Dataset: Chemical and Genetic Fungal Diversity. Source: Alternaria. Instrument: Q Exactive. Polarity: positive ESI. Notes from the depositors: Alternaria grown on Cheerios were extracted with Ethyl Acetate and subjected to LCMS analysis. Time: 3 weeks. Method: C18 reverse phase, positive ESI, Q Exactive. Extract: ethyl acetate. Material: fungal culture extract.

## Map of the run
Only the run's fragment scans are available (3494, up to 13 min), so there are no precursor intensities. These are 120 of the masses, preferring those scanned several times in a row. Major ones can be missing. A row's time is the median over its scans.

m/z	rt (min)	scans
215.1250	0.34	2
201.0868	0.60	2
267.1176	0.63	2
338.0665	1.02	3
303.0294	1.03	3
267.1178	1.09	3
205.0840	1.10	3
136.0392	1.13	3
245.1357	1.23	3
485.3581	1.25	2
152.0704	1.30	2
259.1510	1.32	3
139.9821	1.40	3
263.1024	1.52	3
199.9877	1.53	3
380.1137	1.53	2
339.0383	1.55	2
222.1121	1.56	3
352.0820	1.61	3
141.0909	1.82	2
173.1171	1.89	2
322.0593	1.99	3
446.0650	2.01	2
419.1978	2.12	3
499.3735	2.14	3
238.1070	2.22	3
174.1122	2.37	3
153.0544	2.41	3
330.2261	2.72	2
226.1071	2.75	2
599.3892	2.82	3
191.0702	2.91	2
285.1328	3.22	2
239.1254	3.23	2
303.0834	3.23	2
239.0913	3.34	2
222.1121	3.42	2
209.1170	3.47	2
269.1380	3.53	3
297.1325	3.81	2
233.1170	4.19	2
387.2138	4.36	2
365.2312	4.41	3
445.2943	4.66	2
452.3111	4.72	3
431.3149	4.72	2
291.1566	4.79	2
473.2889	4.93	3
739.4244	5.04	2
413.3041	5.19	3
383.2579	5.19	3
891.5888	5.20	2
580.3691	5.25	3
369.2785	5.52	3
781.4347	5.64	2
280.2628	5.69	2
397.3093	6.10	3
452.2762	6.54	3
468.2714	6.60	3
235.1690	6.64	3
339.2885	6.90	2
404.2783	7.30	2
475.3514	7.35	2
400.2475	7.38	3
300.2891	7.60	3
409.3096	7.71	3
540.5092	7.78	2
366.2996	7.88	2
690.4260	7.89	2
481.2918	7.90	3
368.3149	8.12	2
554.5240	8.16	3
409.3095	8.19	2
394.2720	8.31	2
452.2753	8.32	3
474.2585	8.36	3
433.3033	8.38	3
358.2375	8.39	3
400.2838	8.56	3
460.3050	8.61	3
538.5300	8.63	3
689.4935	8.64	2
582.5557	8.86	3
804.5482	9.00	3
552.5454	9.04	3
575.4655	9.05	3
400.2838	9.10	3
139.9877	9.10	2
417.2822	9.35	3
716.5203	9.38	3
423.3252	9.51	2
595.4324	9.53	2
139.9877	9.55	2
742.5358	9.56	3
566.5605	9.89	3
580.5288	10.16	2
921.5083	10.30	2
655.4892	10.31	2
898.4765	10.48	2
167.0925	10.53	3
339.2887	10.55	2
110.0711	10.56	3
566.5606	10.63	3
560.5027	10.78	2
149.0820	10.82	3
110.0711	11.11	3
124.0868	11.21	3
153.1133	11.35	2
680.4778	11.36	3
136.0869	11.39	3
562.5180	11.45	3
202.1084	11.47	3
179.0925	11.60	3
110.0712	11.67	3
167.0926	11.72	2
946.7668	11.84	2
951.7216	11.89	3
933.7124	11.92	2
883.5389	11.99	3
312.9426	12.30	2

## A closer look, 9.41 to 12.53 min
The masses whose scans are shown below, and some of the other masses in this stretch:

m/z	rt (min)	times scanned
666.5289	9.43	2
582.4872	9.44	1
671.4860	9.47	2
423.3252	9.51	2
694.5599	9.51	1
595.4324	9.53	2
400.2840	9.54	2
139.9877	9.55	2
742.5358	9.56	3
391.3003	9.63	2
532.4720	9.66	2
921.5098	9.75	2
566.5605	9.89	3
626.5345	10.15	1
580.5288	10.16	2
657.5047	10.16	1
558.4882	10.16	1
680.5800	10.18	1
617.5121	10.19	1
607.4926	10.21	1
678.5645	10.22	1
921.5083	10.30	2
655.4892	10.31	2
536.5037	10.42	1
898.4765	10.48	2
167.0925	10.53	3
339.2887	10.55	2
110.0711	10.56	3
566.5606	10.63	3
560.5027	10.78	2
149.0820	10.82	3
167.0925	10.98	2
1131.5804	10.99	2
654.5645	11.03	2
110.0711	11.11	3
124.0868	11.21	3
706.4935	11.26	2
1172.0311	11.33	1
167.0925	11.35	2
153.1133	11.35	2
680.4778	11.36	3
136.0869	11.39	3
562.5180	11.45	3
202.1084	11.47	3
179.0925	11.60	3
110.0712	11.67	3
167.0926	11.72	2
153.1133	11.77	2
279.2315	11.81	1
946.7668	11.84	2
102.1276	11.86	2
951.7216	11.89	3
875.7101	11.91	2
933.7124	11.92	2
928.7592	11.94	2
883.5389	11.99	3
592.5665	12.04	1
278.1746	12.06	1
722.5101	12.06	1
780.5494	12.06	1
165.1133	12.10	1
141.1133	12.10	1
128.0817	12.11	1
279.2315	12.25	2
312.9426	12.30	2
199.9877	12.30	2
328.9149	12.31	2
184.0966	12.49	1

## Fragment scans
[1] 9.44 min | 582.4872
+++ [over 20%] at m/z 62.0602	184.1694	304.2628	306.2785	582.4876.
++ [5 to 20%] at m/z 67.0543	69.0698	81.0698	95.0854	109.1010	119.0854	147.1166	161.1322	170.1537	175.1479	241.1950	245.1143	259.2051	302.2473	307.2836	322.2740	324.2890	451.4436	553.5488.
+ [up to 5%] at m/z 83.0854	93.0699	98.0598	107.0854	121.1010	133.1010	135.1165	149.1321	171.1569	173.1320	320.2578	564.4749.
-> Formula only (level 4): C38H63NO3, [M+H]+.

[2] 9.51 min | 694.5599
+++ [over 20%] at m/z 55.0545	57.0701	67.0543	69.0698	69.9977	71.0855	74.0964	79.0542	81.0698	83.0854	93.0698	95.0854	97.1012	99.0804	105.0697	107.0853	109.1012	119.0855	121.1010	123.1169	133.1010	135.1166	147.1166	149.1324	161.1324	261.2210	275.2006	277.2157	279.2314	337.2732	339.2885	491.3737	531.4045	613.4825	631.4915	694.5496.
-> Formula C41H75NO7 ([M+H]+), rings plus double bonds: 5. No structure assigned.

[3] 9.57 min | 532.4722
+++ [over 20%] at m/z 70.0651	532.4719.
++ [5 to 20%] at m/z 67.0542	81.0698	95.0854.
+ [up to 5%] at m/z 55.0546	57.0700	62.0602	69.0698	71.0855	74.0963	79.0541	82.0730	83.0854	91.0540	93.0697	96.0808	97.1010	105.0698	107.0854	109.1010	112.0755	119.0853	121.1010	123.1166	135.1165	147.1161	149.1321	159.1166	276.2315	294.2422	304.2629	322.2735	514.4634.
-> Best ion formula, uncertain: C34H62NO3+. (p = 0.64)

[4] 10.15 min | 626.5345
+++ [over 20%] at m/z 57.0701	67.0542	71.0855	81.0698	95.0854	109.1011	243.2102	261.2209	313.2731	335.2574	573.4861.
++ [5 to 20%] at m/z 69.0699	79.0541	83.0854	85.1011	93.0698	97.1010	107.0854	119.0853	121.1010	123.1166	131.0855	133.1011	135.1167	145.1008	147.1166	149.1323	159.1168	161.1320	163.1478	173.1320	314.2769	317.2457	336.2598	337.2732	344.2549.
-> Assigned ions: 335.2574 C21H35O3+, 313.2731 C19H37O3+. Best ion formula, uncertain: C37H72NO6+.

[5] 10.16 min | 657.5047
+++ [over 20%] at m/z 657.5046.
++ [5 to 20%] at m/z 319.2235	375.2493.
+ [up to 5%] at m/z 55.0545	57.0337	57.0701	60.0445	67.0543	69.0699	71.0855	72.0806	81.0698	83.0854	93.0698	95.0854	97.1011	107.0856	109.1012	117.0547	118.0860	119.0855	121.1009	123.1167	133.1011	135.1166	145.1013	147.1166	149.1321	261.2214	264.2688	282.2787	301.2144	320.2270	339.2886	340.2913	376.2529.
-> Peaks explained: 375.2493 C21H36NaO4+, 319.2235 C18H32NaO3+. Best ion formula, uncertain: C39H70NaO6+.

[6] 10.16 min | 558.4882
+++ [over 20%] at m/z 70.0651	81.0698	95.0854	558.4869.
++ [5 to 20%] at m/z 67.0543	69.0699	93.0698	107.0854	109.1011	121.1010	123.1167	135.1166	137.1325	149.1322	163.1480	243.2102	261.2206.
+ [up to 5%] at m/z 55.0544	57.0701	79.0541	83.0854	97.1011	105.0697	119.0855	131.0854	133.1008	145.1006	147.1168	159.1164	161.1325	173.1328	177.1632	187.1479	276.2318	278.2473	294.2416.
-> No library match. Formula candidates: C36H64NO3+ 0.74. If C36H64NO3+: fragment formulas: 109.1011 C8H13+, 95.0854 C7H11+, 81.0698 C6H9+, 70.0651 C4H8N+.

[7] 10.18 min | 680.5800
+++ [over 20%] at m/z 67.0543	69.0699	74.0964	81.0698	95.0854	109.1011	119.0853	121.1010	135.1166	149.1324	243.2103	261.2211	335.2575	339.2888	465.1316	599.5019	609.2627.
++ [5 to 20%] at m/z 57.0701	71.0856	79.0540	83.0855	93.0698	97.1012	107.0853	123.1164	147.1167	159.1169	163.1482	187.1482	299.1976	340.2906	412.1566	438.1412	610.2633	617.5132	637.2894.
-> Best ion formula, uncertain: C41H78NO6+. This scan alone may not settle the call. (p = 0.84)

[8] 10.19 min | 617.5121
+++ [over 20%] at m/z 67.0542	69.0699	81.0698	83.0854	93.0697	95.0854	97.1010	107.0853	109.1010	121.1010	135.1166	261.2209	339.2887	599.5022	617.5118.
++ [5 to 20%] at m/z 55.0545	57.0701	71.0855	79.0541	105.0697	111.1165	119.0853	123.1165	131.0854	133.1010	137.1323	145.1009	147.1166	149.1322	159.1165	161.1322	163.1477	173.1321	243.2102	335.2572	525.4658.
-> Best ion formula, uncertain: C39H69O5+. (p = 0.70)

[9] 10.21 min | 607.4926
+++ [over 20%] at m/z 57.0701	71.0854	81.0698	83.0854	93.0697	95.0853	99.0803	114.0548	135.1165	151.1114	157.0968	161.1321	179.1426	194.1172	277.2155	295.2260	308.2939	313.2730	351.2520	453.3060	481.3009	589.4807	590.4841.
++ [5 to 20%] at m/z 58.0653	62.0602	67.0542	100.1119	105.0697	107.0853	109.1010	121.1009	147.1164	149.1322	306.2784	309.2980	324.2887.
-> Assigned ions: 589.4807 C37H65O5+, 277.2155 C18H29O2+, 71.0854 C5H11+. Best ion formula, uncertain: C37H67O6+.

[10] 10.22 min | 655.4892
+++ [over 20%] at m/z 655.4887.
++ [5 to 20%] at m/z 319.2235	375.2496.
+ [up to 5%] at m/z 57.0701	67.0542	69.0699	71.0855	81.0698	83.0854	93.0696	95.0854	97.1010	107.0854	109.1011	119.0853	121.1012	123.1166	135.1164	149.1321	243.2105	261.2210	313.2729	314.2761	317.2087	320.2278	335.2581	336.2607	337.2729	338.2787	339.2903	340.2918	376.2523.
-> Assigned product ions: 375.2496 C21H36NaO4+, 337.2729 C21H37O3+, 319.2235 C18H32NaO3+, 95.0854 C7H11+, 81.0698 C6H9+, 67.0542 C5H7+. Best ion formula, uncertain: C39H68NaO6+.

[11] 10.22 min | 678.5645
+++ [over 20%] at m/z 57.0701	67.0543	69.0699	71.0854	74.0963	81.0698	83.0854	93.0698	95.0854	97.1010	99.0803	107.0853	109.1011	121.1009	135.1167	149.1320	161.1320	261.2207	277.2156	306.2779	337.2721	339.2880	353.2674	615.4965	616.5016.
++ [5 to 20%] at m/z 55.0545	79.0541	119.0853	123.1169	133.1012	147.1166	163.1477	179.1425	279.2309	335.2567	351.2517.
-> Best ion formula, uncertain: C41H76NO6+. (p = 0.78)

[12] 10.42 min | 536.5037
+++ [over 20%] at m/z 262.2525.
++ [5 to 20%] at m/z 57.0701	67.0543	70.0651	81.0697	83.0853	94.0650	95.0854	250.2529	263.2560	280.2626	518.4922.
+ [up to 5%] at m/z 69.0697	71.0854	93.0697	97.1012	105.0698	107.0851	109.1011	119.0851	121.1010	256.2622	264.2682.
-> Likely formula C34H65NO3 ([M+H]+, ion C34H66NO3+). (p = 0.97)

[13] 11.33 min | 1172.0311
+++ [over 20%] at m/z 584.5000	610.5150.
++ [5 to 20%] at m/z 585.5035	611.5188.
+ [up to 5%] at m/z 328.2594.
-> Best ion formula, uncertain: C76H135N2O6+. This ion alone may not settle the call. Some main peaks are unassigned, so the spectrum may be mixed.

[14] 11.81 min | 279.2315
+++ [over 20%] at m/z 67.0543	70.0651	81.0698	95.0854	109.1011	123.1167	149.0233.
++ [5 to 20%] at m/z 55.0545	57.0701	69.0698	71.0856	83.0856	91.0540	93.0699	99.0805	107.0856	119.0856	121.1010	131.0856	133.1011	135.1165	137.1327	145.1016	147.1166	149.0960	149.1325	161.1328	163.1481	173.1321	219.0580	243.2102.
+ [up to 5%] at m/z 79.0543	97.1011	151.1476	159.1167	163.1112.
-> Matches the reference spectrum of FA 18:2;O: C18H32O3, ion [M+H-H2O]+.

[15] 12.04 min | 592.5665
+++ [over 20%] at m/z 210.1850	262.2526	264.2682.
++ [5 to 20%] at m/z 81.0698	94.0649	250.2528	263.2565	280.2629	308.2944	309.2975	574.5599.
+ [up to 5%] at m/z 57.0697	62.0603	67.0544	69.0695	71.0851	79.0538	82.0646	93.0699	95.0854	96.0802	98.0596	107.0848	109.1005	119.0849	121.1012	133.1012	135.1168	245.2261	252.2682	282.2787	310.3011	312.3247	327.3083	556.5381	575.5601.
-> Assigned ions: 264.2682 C18H34N+, 262.2526 C18H32N+, 210.1850 C13H24NO+. A weak lead: Cer 38:2;O2, C38H73NO3, [M+H]+. (p = 0.63)

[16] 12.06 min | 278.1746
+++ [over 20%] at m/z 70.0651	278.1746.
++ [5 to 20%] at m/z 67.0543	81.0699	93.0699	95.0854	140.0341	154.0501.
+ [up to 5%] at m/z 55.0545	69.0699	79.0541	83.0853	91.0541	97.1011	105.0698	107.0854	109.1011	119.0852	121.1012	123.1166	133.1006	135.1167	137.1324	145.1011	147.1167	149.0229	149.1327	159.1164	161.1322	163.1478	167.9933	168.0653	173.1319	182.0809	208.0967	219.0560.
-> Assigned ions: 154.0501 C7H8NO3+, 140.0341 C6H6NO3+, 95.0854 C7H11+, 81.0699 C6H9+, 70.0651 C4H8N+, 67.0543 C5H7+. Likely formula C16H23NO3 ([M+H]+, ion C16H24NO3+). (p = 0.96).
Ranked candidates for C16H23NO3 [M+H]+: Cordypyridone B, C=CC1(C)CC(C)CC(C)C1c1c(O)ccn(O)c1=O (17%); CC1CC(C)C2c3c(ccn(O)c3=O)OC(C)C2(C)C1 (8%); Asperpyridone A, COn1ccc2c(c1=O)C1C(C)CC(C)CC1C(C)O2 (4%); Hypocrellutin A, CC1CC(C)C2c3c(ccn(O)c3=O)OC(C)(C1)C2C (4%); Methyl pyridoxatin, C=CC1CC(C)CC(C)C1c1c(O)ccn(OC)c1=O (3%); none of these (64%)

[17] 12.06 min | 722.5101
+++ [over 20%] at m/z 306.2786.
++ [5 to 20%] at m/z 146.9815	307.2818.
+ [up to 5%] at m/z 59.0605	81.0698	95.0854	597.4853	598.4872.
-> Best ion formula, uncertain: C39H74NNaO7P+. This ion alone may not settle the call. (p = 0.59)

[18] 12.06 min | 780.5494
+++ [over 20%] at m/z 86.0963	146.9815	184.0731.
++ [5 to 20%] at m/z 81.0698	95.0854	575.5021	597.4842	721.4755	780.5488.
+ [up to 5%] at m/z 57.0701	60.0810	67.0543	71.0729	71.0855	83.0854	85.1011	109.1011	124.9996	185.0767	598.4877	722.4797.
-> Composition C42H80NNaO8P+; not identified further. (p = 0.99)

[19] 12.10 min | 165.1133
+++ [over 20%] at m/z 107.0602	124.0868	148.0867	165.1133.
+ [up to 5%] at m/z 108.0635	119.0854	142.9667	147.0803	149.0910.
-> Fragment formulas: 148.0867 C8H10N3+, 124.0868 C6H10N3+, 107.0602 C6H7N2+. Composition C8H13N4+; not identified further. (p = 1.00)

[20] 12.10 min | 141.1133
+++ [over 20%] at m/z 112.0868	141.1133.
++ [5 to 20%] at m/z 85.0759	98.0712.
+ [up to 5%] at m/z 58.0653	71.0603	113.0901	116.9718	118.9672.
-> Fragments: 112.0868 C5H10N3+, 98.0712 C4H8N3+, 85.0759 C4H9N2+. Level 2: Methenamine | C6H12N4 | [M+H]+ | C1N2CN3CN1CN(C2)C3

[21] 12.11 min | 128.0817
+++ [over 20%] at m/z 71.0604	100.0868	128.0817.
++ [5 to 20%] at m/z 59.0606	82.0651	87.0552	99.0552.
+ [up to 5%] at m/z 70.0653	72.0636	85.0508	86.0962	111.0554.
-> Assigned ions: 100.0868 C4H10N3+, 99.0552 C4H7N2O+, 87.0552 C3H7N2O+, 71.0604 C3H7N2+, 59.0606 C2H7N2+. Likely formula C5H9N3O ([M+H]+, ion C5H10N3O+). (p = 0.98)

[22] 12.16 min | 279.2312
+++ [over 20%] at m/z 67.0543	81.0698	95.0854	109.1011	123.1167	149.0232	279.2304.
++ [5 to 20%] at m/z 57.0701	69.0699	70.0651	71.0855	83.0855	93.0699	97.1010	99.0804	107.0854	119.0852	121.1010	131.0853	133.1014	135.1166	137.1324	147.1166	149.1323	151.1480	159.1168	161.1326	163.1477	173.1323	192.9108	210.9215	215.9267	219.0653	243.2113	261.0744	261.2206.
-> [M+H-H2O]+ of FA 18:2;O, C18H32O3; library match, given at the level the spectrum supports. The places of the oxygens and of any double bond are not determined.

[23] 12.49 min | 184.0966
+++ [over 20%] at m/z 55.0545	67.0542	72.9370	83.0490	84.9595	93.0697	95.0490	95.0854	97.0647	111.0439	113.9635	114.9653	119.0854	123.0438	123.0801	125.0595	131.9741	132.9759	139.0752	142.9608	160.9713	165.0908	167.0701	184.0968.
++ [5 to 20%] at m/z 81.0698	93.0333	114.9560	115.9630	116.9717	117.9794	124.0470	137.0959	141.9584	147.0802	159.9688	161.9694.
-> Assigned product ions: 125.0595 C7H9O2+, 123.0438 C7H7O2+, 111.0439 C6H7O2+. Composition C9H14NO3+; not identified further. (p = 0.99)

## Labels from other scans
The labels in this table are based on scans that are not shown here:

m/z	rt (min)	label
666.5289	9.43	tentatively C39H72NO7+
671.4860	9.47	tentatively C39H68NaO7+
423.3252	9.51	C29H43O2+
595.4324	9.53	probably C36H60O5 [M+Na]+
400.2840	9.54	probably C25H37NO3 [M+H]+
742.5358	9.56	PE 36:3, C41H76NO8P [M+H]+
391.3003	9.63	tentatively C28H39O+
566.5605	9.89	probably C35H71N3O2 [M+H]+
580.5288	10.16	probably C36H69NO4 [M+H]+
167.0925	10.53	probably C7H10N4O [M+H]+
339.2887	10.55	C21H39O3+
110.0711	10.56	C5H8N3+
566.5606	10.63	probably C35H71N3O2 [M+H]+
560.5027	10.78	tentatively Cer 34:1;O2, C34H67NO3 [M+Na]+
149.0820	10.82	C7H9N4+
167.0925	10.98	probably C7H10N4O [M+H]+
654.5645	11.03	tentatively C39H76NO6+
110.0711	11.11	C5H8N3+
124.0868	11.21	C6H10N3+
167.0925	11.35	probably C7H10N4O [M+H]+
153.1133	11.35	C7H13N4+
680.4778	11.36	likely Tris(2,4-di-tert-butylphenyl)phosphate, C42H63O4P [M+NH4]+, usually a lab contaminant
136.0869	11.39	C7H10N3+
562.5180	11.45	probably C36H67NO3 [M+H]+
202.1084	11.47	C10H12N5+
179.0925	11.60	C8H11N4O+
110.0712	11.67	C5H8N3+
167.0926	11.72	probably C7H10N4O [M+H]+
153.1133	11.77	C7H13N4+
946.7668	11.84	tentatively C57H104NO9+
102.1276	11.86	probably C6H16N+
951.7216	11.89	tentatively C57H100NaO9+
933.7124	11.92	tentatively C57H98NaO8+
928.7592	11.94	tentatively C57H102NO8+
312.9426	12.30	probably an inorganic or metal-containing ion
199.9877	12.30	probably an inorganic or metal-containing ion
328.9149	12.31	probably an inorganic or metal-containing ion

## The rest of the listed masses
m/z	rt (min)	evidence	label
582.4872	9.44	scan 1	probably C38H63NO3 [M+H]+
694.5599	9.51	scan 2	probably C41H75NO7 [M+H]+
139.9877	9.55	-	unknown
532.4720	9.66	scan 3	tentatively C34H62NO3+
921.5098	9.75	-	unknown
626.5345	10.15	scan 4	tentatively C37H72NO6+
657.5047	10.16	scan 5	tentatively C39H70NaO6+
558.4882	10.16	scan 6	unknown
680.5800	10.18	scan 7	tentatively C41H78NO6+
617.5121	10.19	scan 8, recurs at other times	tentatively C39H69O5+ (perhaps background, or a peak's tail)
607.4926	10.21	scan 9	tentatively C37H67O6+
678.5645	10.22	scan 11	tentatively C41H76NO6+
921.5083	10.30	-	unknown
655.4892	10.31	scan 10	tentatively C39H68NaO6+
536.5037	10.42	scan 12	probably C34H65NO3 [M+H]+
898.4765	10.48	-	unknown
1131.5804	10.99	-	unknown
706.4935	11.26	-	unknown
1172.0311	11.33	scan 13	tentatively C76H135N2O6+ (the spectrum may be mixed)
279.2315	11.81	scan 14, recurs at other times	putatively FA 18:2;O, C18H32O3 [M+H-H2O]+ (perhaps background, or a peak's tail)
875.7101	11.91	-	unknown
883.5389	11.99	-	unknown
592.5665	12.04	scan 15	tentatively Cer 38:2;O2, C38H73NO3 [M+H]+
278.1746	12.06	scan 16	probably C16H23NO3 [M+H]+
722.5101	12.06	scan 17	tentatively C39H74NNaO7P+
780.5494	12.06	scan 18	C42H80NNaO8P+
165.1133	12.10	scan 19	C8H13N4+
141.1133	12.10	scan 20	putatively Methenamine, C6H12N4 [M+H]+, usually a lab contaminant
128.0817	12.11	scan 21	probably C5H9N3O [M+H]+
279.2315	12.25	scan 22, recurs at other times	putatively FA 18:2;O, C18H32O3 [M+H-H2O]+ (perhaps background, or a peak's tail)
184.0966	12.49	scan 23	C9H14NO3+